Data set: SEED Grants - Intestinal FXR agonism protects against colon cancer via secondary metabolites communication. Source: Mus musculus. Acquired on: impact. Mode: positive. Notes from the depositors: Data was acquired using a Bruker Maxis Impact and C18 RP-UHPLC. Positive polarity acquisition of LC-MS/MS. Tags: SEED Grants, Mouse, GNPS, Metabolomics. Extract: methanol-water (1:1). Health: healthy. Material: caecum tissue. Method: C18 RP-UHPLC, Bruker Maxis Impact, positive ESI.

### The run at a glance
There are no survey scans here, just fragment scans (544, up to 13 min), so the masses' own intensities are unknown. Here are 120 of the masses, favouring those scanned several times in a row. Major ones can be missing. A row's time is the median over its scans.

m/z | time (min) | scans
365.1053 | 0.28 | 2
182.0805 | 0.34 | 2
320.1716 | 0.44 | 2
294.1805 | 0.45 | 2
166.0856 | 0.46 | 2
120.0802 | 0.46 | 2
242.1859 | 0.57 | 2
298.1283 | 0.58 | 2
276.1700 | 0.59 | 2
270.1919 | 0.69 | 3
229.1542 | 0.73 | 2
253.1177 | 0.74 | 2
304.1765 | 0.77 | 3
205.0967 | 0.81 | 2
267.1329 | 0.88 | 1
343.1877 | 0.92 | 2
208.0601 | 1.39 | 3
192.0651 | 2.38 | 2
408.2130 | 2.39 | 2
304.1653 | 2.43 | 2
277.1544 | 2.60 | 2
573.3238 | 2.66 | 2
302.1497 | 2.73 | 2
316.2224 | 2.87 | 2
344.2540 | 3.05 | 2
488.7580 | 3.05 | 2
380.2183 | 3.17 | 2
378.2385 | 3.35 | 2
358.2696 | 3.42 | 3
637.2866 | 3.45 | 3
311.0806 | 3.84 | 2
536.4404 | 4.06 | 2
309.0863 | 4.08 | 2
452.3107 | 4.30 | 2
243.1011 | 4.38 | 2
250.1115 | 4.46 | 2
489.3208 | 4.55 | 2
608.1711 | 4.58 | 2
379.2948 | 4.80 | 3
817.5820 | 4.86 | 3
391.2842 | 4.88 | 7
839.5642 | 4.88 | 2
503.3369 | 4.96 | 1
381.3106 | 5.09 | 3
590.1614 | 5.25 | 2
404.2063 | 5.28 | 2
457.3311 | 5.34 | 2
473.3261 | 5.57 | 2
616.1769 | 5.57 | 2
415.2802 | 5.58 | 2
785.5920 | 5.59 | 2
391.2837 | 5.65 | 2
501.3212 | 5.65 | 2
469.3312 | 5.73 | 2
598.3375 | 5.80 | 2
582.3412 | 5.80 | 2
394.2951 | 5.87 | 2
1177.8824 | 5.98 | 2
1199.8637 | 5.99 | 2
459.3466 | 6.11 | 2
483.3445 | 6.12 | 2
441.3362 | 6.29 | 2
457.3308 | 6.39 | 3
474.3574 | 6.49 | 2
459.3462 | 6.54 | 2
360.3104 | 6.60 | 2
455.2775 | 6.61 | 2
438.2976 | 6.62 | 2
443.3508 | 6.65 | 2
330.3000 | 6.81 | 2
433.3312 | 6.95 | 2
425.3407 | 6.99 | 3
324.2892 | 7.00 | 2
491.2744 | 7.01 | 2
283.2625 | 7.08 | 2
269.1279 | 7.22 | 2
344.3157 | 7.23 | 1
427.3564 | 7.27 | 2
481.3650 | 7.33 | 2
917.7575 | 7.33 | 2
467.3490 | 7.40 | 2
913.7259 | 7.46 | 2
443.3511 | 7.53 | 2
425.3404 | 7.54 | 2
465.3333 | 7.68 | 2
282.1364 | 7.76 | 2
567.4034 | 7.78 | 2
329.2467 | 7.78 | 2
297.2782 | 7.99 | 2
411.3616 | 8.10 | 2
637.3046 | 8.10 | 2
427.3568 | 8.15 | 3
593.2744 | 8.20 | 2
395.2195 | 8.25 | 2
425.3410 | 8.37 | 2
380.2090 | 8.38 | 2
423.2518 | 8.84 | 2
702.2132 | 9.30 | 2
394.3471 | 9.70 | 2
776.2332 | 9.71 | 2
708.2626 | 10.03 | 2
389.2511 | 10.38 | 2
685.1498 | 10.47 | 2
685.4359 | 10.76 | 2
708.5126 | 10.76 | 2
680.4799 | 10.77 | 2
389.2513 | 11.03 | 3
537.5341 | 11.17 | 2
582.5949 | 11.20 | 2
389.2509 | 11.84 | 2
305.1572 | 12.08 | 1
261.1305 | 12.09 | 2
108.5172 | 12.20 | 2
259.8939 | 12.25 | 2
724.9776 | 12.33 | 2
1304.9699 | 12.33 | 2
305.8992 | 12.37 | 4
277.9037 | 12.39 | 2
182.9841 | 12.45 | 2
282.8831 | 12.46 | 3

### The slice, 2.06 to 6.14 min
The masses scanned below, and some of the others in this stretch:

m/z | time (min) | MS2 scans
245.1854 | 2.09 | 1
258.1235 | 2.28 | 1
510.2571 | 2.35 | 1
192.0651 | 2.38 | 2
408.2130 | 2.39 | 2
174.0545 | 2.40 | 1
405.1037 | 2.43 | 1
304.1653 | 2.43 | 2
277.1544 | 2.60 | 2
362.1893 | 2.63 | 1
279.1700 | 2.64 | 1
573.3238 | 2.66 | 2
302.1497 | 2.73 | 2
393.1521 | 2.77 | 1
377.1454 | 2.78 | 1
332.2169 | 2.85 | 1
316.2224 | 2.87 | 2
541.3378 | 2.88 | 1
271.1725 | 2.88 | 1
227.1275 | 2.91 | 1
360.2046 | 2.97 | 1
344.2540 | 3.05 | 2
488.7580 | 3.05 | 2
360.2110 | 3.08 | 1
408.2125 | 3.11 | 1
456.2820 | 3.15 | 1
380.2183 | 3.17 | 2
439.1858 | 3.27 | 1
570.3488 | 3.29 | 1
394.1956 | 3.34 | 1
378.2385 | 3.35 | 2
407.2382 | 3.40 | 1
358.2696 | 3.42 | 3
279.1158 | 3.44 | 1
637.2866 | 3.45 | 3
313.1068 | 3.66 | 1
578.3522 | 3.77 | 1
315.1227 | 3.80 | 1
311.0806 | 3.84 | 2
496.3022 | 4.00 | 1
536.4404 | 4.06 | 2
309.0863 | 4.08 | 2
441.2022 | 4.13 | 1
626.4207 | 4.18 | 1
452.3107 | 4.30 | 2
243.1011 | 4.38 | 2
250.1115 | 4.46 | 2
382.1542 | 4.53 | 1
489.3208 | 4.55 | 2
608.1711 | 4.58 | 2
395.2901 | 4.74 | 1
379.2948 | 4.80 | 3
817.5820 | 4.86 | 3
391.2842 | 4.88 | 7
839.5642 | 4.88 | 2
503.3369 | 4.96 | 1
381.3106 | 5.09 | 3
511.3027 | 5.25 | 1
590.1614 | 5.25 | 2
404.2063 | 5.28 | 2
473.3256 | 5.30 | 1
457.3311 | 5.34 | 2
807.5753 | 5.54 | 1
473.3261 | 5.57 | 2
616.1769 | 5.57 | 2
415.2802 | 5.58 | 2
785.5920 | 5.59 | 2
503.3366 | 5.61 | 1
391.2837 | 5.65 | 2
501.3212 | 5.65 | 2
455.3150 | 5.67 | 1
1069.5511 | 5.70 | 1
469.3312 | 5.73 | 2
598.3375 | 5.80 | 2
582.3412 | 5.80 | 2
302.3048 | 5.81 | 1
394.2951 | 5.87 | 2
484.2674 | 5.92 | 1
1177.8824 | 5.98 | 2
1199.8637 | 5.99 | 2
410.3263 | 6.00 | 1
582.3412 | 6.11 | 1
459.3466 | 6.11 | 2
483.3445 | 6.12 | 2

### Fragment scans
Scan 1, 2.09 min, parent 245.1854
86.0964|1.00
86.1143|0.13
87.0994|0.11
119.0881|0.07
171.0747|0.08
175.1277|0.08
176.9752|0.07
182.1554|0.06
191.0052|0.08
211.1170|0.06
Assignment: [M+H]+ of C12H24N2O3; a weak lead is Leucylleucine, CC(C)CC(N)C(=O)NC(CC(C)C)C(=O)O or something close to it.
Structure candidates for C12H24N2O3 [M+H]+, most likely first:
  14% Leucylleucine, CC(C)CC(N)C(=O)NC(CC(C)C)C(=O)O
  5% H-Leu-Ile-OH, CCC(C)C(NC(=O)C(N)CC(C)C)C(=O)O
  3% H-Ile-Leu-OH, CCC(C)C(N)C(=O)NC(CC(C)C)C(=O)O
  78% something else
Assigned peaks:
  86.0964 = C5H12N+

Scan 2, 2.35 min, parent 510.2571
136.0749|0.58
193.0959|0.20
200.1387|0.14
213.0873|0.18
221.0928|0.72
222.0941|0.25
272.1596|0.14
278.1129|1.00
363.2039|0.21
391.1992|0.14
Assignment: Small ions: 136.0749 C8H10NO+.

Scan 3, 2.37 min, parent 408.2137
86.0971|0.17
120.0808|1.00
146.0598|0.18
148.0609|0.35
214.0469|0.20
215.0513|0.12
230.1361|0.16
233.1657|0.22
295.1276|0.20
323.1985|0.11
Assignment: Small ions: 148.0609 C6H6N5+, 120.0808 C8H10N+.

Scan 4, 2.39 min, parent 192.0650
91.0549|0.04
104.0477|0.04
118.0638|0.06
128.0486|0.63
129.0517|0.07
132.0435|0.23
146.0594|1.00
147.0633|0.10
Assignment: [M+H]+ of (2-oxo-2,3-dihydro-1H-indol-3-yl)acetic acid (C10H9NO3); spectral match. O=C(O)CC1C(O)=Nc2ccccc21 Could also be 2-oxo-1,2,3,4-tetrahydroquinoline-4-carboxylic acid (O=C1CC(C(=O)O)c2ccccc2N1). (Indoles and derivatives).
Assigned peaks:
  146.0594 = C9H8NO+
  132.0435 = C8H6NO+
  128.0486 = C9H6N+
  118.0638 = C8H8N+

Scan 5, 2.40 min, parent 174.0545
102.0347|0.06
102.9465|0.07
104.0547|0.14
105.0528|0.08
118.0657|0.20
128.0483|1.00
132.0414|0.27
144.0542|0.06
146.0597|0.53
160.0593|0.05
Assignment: Elutes with scan 4, and together they fit one molecule, C10H9NO3, as [M+H]+ there and [M+H-H2O]+ here. Tentatively (2-oxo-2,3-dihydro-1H-indol-3-yl)acetic acid, O=C(O)CC1C(O)=Nc2ccccc21 (C10H9NO3, [M+H-H2O]+). This ion alone may not settle the call.
Assigned peaks:
  146.0597 = C9H8NO+
  128.0483 = C9H6N+

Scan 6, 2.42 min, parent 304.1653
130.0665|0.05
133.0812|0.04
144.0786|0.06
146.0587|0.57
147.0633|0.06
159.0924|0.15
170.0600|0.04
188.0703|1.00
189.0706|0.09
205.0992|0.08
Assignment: [M+H]+ of C16H21N3O3; a weak lead is Val-trp, CC(C)C(N)C(=O)NC(Cc1c[nH]c2ccccc12)C(=O)O or something close to it. Class: Carboxylic acids and derivatives.
Assigned peaks:
  188.0703 = C11H10NO2+
  170.0600 = C11H8NO+
  146.0587 = C9H8NO+

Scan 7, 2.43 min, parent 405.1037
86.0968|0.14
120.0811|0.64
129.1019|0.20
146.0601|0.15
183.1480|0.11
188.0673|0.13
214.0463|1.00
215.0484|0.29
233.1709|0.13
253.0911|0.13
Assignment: Elutes with scan 4, and the two masses fit one molecule, C10H9NO3, as [M+H]+ there and [2M+Na]+ here. Likely (2-oxo-2,3-dihydro-1H-indol-3-yl)acetic acid, O=C(O)CC1C(O)=Nc2ccccc21 (C10H9NO3, [2M+Na]+). This ion alone may not settle the call.
Assigned peaks:
  214.0463 = C10H9NNaO3+
  188.0673 = C9H11NNaO2+
  146.0601 = C9H8NO+
  120.0811 = C8H10N+

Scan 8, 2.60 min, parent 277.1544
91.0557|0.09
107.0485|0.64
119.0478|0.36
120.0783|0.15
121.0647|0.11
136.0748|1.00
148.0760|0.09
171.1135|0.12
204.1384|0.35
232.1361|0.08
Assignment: Ion C15H21N2O3+, likely [M+H]+ of C15H20N2O3; structure open. A better scan would help confirm this.
Structure candidates for C15H20N2O3 [M+H]+, most likely first:
  17% Cyclo(Tyr-Leu), CC(C)CC1NC(=O)C(Cc2ccc(O)cc2)NC1=O
  4% CCC(C)C1NC(=O)C(Cc2ccc(O)cc2)NC1=O
  79% something else
Assigned peaks:
  204.1384 = C13H18NO+
  148.0760 = C9H10NO+
  136.0748 = C8H10NO+
  121.0647 = C8H9O+
  119.0478 = C8H7O+
  107.0485 = C7H7O+

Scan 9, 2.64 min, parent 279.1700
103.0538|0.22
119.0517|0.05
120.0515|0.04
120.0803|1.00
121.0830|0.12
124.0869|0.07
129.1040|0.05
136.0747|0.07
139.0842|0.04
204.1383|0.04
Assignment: [M+H]+ of C15H22N2O3; a weak lead is 2-[[(2S)-2-amino-3-phenylpropanoyl]amino]hexanoic acid, CCCCC(NC(=O)C(N)Cc1ccccc1)C(=O)O or something close to it. Class: Carboxylic acids and derivatives.
Assigned peaks:
  204.1383 = C13H18NO+
  136.0747 = C8H10NO+
  120.0803 = C8H10N+
  103.0538 = C8H7+

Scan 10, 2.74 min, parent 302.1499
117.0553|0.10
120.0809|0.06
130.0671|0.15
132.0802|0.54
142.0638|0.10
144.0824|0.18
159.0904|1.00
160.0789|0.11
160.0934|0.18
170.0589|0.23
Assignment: Likely trp-pro, NC(Cc1c[nH]c2ccccc12)C(=O)N1CCCC1C(=O)O or a close isomer (C16H19N3O3, [M+H]+).
Assigned peaks:
  170.0589 = C11H8NO+
  159.0904 = C10H11N2+
  142.0638 = C10H8N+
  132.0802 = C9H10N+
  120.0809 = C8H10N+

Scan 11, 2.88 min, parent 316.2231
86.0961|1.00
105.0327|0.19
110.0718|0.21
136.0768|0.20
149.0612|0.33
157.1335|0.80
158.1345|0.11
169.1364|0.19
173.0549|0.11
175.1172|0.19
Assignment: Ion C15H30N3O4+, likely [M+H]+ of C15H29N3O4; structure open. A better scan would help confirm this.
Assigned peaks:
  173.0549 = C6H9N2O4+
  157.1335 = C8H17N2O+
  105.0327 = C7H5O+
  86.0961 = C5H12N+

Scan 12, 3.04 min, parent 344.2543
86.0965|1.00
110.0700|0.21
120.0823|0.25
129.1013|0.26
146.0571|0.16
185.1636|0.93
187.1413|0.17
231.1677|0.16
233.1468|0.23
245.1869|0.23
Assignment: Ion C17H34N3O4+, likely [M+H]+ of C17H33N3O4; structure open. Class: Polypeptides. A better scan would help confirm this.
Structure candidates for C17H33N3O4 [M+H]+, most likely first:
  9% Val-Ile-Ile, CCC(C)C(NC(=O)C(NC(=O)C(N)C(C)C)C(C)CC)C(=O)O
  5% Val-Ile-Leu, CCC(C)C(NC(=O)C(N)C(C)C)C(=O)NC(CC(C)C)C(=O)O
  86% something else
Assigned peaks:
  245.1869 = C15H23N3+•
  185.1636 = C10H21N2O+
  129.1013 = C6H13N2O+
  110.0700 = C5H8N3+
  86.0965 = C5H12N+

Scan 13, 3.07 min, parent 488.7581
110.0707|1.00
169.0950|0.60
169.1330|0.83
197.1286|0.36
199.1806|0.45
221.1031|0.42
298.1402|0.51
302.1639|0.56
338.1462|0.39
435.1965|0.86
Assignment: Small ions: 169.1330 C9H17N2O+, 110.0707 C5H8N3+.

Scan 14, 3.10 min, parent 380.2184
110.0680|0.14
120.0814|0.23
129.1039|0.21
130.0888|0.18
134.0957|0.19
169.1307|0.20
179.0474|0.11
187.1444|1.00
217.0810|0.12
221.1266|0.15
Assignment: Tentative composition C19H30N3O5+. A better scan would help confirm this.

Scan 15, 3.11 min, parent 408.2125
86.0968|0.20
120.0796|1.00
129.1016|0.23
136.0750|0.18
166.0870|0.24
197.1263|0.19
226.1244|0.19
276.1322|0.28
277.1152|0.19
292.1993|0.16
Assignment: Ion C20H30N3O6+, likely [M+H]+ of C20H29N3O6; structure open. A better scan would help confirm this.
Structure candidates for C20H29N3O6 [M+H]+, most likely first:
  24% Glu-Ile-Phe, CCC(C)C(NC(=O)C(N)CCC(=O)O)C(=O)NC(Cc1ccccc1)C(=O)O
  6% Glu-Leu-Phe, CC(C)CC(NC(=O)C(N)CCC(=O)O)C(=O)NC(Cc1ccccc1)C(=O)O
  4% Leu-Glu-Phe, CC(C)CC(N)C(=O)NC(CCC(=O)O)C(=O)NC(Cc1ccccc1)C(=O)O
  3% Ile-Glu-Phe, CCC(C)C(N)C(=O)NC(CCC(=O)O)C(=O)NC(Cc1ccccc1)C(=O)O
  63% something else
Assigned peaks:
  276.1322 = C14H18N3O3+
  136.0750 = C8H10NO+
  129.1016 = C6H13N2O+
  120.0796 = C8H10N+
  86.0968 = C5H12N+

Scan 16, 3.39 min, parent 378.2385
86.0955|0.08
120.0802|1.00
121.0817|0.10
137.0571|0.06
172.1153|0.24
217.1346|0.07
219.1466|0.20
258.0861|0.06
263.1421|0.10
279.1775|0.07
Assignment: Tentative composition C20H32N3O4+.
Structure candidates for C20H31N3O4 [M+H]+, most likely first:
  15% Phe-Val-Ile, CCC(C)C(NC(=O)C(NC(=O)C(N)Cc1ccccc1)C(C)C)C(=O)O
  3% Phe-Val-Leu, CC(C)CC(NC(=O)C(NC(=O)C(N)Cc1ccccc1)C(C)C)C(=O)O
  82% something else
Assigned peaks:
  263.1421 = C19H19O+
  120.0802 = C8H10N+
  86.0955 = C5H12N+

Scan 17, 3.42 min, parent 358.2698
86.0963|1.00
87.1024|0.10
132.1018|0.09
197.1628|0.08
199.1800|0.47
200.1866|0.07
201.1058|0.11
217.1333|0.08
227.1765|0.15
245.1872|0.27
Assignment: Tentative composition C18H36N3O4+.
Structure candidates for C18H35N3O4 [M+H]+, most likely first:
  23% Leu-leu-leu, CC(C)CC(N)C(=O)NC(CC(C)C)C(=O)NC(CC(C)C)C(=O)O
  7% Ile-Ile-Ile, CCC(C)C(N)C(=O)NC(C(=O)NC(C(=O)O)C(C)CC)C(C)CC
  5% Leu-Ile-Ile, CCC(C)C(NC(=O)C(NC(=O)C(N)CC(C)C)C(C)CC)C(=O)O
  4% Ile-Leu-Leu, CCC(C)C(N)C(=O)NC(CC(C)C)C(=O)NC(CC(C)C)C(=O)O
  61% something else
Assigned peaks:
  245.1872 = C15H23N3+•
  199.1800 = C11H23N2O+
  132.1018 = C6H14NO2+
  86.0963 = C5H12N+

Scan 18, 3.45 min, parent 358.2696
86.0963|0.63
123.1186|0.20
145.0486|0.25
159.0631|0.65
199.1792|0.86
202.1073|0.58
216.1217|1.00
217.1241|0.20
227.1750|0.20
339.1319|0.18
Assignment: Ion C18H36N3O4+, likely [M+H]+ of C18H35N3O4; structure open. A better scan would help confirm this.
Structure candidates for C18H35N3O4 [M+H]+, most likely first:
  13% Leu-leu-leu, CC(C)CC(N)C(=O)NC(CC(C)C)C(=O)NC(CC(C)C)C(=O)O
  3% Ile-Ile-Ile, CCC(C)C(N)C(=O)NC(C(=O)NC(C(=O)O)C(C)CC)C(C)CC
  84% something else
Assigned peaks:
  227.1750 = C12H23N2O2+
  216.1217 = C10H18NO4+
  202.1073 = C9H16NO4+
  199.1792 = C11H23N2O+
  145.0486 = C6H9O4+
  86.0963 = C5H12N+

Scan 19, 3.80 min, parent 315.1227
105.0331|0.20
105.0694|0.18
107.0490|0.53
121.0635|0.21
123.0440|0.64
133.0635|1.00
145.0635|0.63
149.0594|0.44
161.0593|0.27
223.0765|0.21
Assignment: Ion C18H19O5+, likely [M+H]+ of C18H18O5; structure open.
Structure candidates for C18H18O5 [M+H]+, most likely first:
  5% 6-Hydroxyenterolactone, O=C1OCC(Cc2cccc(O)c2)C1Cc1cc(O)ccc1O
  4% 3-hydroxy-3,4-bis[(3-hydroxyphenyl)methyl]oxolan-2-one, O=C1OCC(Cc2cccc(O)c2)C1(O)Cc1cccc(O)c1
  4% 6'-Hydroxyenterolactone, O=C1OCC(Cc2cc(O)ccc2O)C1Cc1cccc(O)c1
  3% 2'-Hydroxyenterolactone, O=C1OCC(Cc2cccc(O)c2O)C1Cc1cccc(O)c1
  3% 5-Hydroxyenterolactone, O=C1OCC(Cc2cccc(O)c2)C1Cc1cc(O)cc(O)c1
  81% something else
Assigned peaks:
  161.0593 = C10H9O2+
  149.0594 = C9H9O2+
  145.0635 = C10H9O+
  133.0635 = C9H9O+
  123.0440 = C7H7O2+
  121.0635 = C8H9O+
  107.0490 = C7H7O+
  105.0694 = C8H9+
  105.0331 = C7H5O+

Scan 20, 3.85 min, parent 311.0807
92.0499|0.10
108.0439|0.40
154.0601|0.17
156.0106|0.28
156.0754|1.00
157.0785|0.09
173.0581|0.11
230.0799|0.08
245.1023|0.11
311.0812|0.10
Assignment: Likely Sulfadimethoxine, COc1cc(NS(=O)(=O)c2ccc(N)cc2)nc(OC)n1 (C12H14N4O4S, [M+H]+).
Structure candidates for C12H14N4O4S [M+H]+, most likely first:
  78% Sulfadimethoxine, COc1cc(NS(=O)(=O)c2ccc(N)cc2)nc(OC)n1
  9% sulphamoprine, COc1cc(OC)nc(NS(=O)(=O)c2ccc(N)cc2)n1
  5% Sulfadoxine, COc1ncnc(NS(=O)(=O)c2ccc(N)cc2)c1OC
  8% something else
Assigned peaks:
  311.0812 = precursor
  245.1023 = C12H13N4O2+
  156.0754 = C6H10N3O2+
  156.0106 = C6H6NO2S+
  154.0601 = C6H8N3O2+
  108.0439 = C6H6NO+
  92.0499 = C6H6N+

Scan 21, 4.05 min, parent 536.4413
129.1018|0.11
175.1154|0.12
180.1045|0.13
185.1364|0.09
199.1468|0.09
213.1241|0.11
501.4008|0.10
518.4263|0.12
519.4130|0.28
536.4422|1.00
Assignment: Tentative composition C31H58N3O4+.

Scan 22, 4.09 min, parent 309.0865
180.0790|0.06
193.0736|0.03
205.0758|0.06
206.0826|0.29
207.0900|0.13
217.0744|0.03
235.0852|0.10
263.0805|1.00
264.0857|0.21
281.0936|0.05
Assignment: Likely Flazin, O=C(O)c1cc2c([nH]c3ccccc32)c(-c2ccc(CO)o2)n1 (C17H12N2O4, [M+H]+).
Structure candidates for C17H12N2O4 [M+H]+, most likely first:
  81% Flazin, O=C(O)c1cc2c([nH]c3ccccc32)c(-c2ccc(CO)o2)n1
  19% something else
Assigned peaks:
  263.0805 = C16H11N2O2+
  235.0852 = C15H11N2O+
  207.0900 = C14H11N2+
  206.0826 = C14H10N2+•
  205.0758 = C14H9N2+

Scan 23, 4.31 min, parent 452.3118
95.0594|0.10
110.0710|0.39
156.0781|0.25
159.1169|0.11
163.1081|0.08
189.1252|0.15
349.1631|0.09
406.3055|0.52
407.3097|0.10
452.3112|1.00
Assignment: The ion is C24H42N3O5+. A better scan would help confirm this.

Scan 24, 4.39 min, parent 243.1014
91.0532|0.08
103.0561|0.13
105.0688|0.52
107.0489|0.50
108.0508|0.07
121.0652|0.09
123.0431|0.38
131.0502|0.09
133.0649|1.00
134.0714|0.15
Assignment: Tentatively Equol, Oc1ccc(C2COc3cc(O)ccc3C2)cc1 (C15H14O3, [M+H]+). Class: Isoflavonoids.
Structure candidates for C15H14O3 [M+H]+, most likely first:
  61% Equol, Oc1ccc(C2COc3cc(O)ccc3C2)cc1
  4% 3-(3-hydroxyphenyl)-3,4-dihydro-2H-1-benzopyran-7-ol, Oc1cccc(C2COc3cc(O)ccc3C2)c1
  35% something else
Assigned peaks:
  134.0714 = C9H10O+•
  133.0649 = C9H9O+
  123.0431 = C7H7O2+
  121.0652 = C8H9O+
  107.0489 = C7H7O+
  105.0688 = C8H9+
  91.0532 = C7H7+

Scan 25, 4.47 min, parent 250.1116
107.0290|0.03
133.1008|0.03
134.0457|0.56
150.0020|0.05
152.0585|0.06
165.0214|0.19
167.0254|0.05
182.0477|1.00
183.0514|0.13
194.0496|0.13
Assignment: The ion is C11H16N5S+. A better scan would help confirm this.

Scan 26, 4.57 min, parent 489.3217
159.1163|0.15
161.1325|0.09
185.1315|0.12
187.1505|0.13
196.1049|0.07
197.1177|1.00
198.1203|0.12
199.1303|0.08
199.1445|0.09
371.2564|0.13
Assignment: Tentative composition C29H45O6+. A better scan would help confirm this.

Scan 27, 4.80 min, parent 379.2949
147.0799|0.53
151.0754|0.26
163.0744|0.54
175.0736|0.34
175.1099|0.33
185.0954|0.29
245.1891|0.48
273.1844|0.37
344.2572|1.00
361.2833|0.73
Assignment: Ion C22H39N2O3+, likely [M+H]+ of C22H38N2O3; structure open.
Assigned peaks:
  361.2833 = C22H37N2O2+
  344.2572 = C22H34NO2+
  245.1891 = C17H25O+
  185.0954 = C13H13O+
  163.0744 = C10H11O2+
  151.0754 = C9H11O2+
  147.0799 = C10H11O+

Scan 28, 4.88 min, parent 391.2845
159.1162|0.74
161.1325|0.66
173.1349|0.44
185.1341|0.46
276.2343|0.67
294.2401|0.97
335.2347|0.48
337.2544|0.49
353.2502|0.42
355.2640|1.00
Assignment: Tentative composition C24H39O4+.

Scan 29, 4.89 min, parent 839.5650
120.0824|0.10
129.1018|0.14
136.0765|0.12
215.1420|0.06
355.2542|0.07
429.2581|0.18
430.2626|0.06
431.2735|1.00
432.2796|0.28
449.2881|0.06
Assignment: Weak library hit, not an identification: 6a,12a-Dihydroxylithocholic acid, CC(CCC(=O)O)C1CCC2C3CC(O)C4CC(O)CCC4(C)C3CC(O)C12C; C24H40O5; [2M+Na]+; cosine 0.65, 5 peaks. Small ions: 129.1018 C6H13N2O+.

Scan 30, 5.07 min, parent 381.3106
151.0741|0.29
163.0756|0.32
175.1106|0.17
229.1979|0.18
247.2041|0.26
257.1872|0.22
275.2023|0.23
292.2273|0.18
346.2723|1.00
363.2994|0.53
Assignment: Tentative composition C22H41N2O3+.
Assigned peaks:
  363.2994 = C22H39N2O2+
  346.2723 = C22H36NO2+
  247.2041 = C17H27O+
  175.1106 = C12H15O+
  163.0756 = C10H11O2+
  151.0741 = C9H11O2+

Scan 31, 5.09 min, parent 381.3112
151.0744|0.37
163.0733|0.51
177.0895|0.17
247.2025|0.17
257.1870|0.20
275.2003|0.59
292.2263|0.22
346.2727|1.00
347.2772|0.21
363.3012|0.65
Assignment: The ion is C22H41N2O3+. A better scan would help confirm this.

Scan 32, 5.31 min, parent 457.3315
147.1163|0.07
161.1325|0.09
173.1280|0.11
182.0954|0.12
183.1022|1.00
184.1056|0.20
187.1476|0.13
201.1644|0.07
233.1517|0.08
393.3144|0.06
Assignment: The ion is C29H45O4+. A better scan would help confirm this.

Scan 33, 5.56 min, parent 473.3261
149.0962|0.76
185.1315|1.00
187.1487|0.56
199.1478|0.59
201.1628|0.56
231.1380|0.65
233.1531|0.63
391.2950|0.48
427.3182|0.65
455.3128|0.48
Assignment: Ion C29H45O5+, likely [M+H]+ of C29H44O5; structure open.
Assigned peaks:
  455.3128 = C29H43O4+
  427.3182 = C28H43O3+
  233.1531 = C15H21O2+
  231.1380 = C15H19O2+
  201.1628 = C15H21+
  199.1478 = C15H19+
  185.1315 = C14H17+
  149.0962 = C10H13O+

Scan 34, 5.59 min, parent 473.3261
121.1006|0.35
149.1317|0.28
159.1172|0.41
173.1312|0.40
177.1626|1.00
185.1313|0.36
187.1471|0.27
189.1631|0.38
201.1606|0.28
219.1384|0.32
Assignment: Ion C29H45O5+, likely [M+H]+ of C29H44O5; structure open.
Assigned peaks:
  189.1631 = C14H21+
  187.1471 = C14H19+
  185.1313 = C14H17+
  177.1626 = C13H21+
  173.1312 = C13H17+
  159.1172 = C12H15+
  149.1317 = C11H17+
  121.1006 = C9H13+

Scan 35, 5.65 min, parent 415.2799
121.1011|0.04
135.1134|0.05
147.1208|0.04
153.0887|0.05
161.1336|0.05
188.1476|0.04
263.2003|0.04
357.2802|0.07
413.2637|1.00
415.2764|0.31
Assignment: Tentative composition C24H40NaO4+. A better scan would help confirm this.

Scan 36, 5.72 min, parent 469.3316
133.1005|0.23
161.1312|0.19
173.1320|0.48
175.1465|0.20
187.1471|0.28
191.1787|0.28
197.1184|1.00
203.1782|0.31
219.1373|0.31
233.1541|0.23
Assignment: The ion is C30H45O4+.
Assigned peaks:
  219.1373 = C14H19O2+
  203.1782 = C15H23+
  191.1787 = C14H23+
  187.1471 = C14H19+
  175.1465 = C13H19+
  173.1320 = C13H17+
  161.1312 = C12H17+
  133.1005 = C10H13+

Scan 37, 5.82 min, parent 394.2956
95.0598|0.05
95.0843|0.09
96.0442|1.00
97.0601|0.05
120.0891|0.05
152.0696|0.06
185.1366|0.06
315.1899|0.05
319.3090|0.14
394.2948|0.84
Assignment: Tentative composition C23H40NO4+. A better scan would help confirm this.
Assigned peaks:
  394.2948 = precursor
  152.0696 = C8H10NO2+
  96.0442 = C5H6NO+
  95.0843 = C7H11+

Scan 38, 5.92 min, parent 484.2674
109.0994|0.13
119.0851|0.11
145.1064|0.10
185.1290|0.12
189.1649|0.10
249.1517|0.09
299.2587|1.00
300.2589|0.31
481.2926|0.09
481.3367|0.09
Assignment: Tentative composition C21H43NO9P+. A better scan would help confirm this.

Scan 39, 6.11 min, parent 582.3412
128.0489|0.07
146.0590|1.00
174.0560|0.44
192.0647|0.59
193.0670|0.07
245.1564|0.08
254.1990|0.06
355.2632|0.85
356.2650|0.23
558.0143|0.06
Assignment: Ion C34H48NO7+, likely [M+H]+ of C34H47NO7; structure open. A better scan would help confirm this.
Structure candidates for C34H47NO7 [M+H]+, most likely first:
  15% CC(CCC(=O)O)C1CCC2C3C(O)CC4CC(OC(=O)CC5C(=O)Nc6ccccc65)CCC4(C)C3CC(O)C12C (in silico)
  85% something else
Assigned peaks:
  192.0647 = C10H10NO3+
  146.0590 = C9H8NO+
  128.0489 = C9H6N+

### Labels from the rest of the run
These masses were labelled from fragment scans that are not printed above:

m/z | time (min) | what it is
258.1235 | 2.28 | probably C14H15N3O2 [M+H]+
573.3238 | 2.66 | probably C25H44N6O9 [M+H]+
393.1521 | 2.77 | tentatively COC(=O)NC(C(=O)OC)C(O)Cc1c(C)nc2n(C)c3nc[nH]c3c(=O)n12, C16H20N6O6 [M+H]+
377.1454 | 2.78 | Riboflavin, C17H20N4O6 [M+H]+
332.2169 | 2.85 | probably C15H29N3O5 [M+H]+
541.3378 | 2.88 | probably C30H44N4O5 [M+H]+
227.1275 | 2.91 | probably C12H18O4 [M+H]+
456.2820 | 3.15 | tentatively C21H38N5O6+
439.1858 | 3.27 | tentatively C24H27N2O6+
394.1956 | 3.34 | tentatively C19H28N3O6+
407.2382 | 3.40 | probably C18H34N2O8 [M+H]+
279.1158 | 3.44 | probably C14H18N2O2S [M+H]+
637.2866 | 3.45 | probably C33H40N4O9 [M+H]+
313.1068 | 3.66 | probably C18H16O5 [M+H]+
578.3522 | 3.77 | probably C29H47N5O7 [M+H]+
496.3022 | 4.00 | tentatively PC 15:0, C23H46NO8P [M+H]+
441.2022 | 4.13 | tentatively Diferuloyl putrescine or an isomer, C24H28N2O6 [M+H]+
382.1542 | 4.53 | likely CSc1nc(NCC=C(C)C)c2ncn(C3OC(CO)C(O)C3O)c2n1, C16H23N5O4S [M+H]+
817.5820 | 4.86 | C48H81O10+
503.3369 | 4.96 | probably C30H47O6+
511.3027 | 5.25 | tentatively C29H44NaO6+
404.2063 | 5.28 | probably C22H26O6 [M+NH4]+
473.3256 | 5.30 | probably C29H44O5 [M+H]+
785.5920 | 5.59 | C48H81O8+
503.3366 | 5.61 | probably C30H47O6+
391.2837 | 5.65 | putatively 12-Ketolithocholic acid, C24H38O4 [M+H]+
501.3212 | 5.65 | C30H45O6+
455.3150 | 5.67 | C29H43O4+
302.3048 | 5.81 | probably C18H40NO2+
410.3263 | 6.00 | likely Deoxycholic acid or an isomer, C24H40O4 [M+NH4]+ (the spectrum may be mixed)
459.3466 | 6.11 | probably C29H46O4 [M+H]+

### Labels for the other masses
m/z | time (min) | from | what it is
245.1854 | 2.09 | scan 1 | tentatively Leucylleucine or an isomer, C12H24N2O3 [M+H]+
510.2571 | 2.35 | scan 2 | not assigned
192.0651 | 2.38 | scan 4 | putatively (2-oxo-2,3-dihydro-1H-indol-3-yl)acetic acid or an isomer, C10H9NO3 [M+H]+
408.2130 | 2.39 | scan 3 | not assigned
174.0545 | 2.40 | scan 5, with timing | probably [M+H-H2O]+ of the molecule that gives 192.0651 (putatively (2-oxo-2,3-dihydro-1H-indol-3-yl)acetic acid or an isomer)
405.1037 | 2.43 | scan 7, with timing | probably [2M+Na]+ of the molecule that gives 192.0651 (putatively (2-oxo-2,3-dihydro-1H-indol-3-yl)acetic acid or an isomer)
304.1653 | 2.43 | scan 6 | tentatively Val-trp or an isomer, C16H21N3O3 [M+H]+
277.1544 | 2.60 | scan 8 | probably C15H20N2O3 [M+H]+
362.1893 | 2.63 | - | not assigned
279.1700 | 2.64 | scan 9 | tentatively 2-[[(2S)-2-amino-3-phenylpropanoyl]amino]hexanoic acid or an isomer, C15H22N2O3 [M+H]+
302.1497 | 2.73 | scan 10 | likely trp-pro or an isomer, C16H19N3O3 [M+H]+
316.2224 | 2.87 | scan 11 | probably C15H29N3O4 [M+H]+
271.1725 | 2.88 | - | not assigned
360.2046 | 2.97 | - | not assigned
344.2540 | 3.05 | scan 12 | probably C17H33N3O4 [M+H]+
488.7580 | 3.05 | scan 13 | not assigned
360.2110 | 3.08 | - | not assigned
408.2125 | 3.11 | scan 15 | probably C20H29N3O6 [M+H]+
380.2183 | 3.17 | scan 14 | tentatively C19H30N3O5+
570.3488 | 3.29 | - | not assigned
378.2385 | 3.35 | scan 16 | tentatively C20H32N3O4+
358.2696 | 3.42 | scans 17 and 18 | probably C18H35N3O4 [M+H]+
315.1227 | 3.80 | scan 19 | probably C18H18O5 [M+H]+
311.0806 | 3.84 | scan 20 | likely Sulfadimethoxine, C12H14N4O4S [M+H]+, often an added standard
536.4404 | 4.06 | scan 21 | tentatively C31H58N3O4+
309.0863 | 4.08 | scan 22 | likely Flazin, C17H12N2O4 [M+H]+
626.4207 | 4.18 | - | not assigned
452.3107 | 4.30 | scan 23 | probably C24H42N3O5+
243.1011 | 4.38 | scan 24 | tentatively Equol, C15H14O3 [M+H]+
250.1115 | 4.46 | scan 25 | probably C11H16N5S+
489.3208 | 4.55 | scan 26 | tentatively C29H45O6+
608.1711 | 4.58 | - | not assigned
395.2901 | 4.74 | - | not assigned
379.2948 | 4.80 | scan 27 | probably C22H38N2O3 [M+H]+
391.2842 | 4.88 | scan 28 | tentatively C24H39O4+
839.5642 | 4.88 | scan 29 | not assigned
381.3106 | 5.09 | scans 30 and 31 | tentatively C22H41N2O3+
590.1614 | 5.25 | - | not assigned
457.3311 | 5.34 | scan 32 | probably C29H45O4+
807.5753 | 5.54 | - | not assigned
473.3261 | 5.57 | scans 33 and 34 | probably C29H44O5 [M+H]+
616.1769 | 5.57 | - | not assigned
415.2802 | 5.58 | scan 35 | tentatively C24H40NaO4+
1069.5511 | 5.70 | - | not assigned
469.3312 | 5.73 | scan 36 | C30H45O4+
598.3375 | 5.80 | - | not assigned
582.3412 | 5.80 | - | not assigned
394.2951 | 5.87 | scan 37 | tentatively C23H40NO4+
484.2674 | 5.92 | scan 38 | tentatively C21H43NO9P+
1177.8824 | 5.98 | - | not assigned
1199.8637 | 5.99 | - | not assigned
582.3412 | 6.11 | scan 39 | probably C34H47NO7 [M+H]+
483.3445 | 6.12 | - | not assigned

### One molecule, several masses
- At 2.38 min, 3 masses probably come from one molecule, putatively (2-oxo-2,3-dihydro-1H-indol-3-yl)acetic acid or an isomer (C10H9NO3): 192.0651 [M+H]+, 174.0545 [M+H-H2O]+ and 405.1037 [2M+Na]+.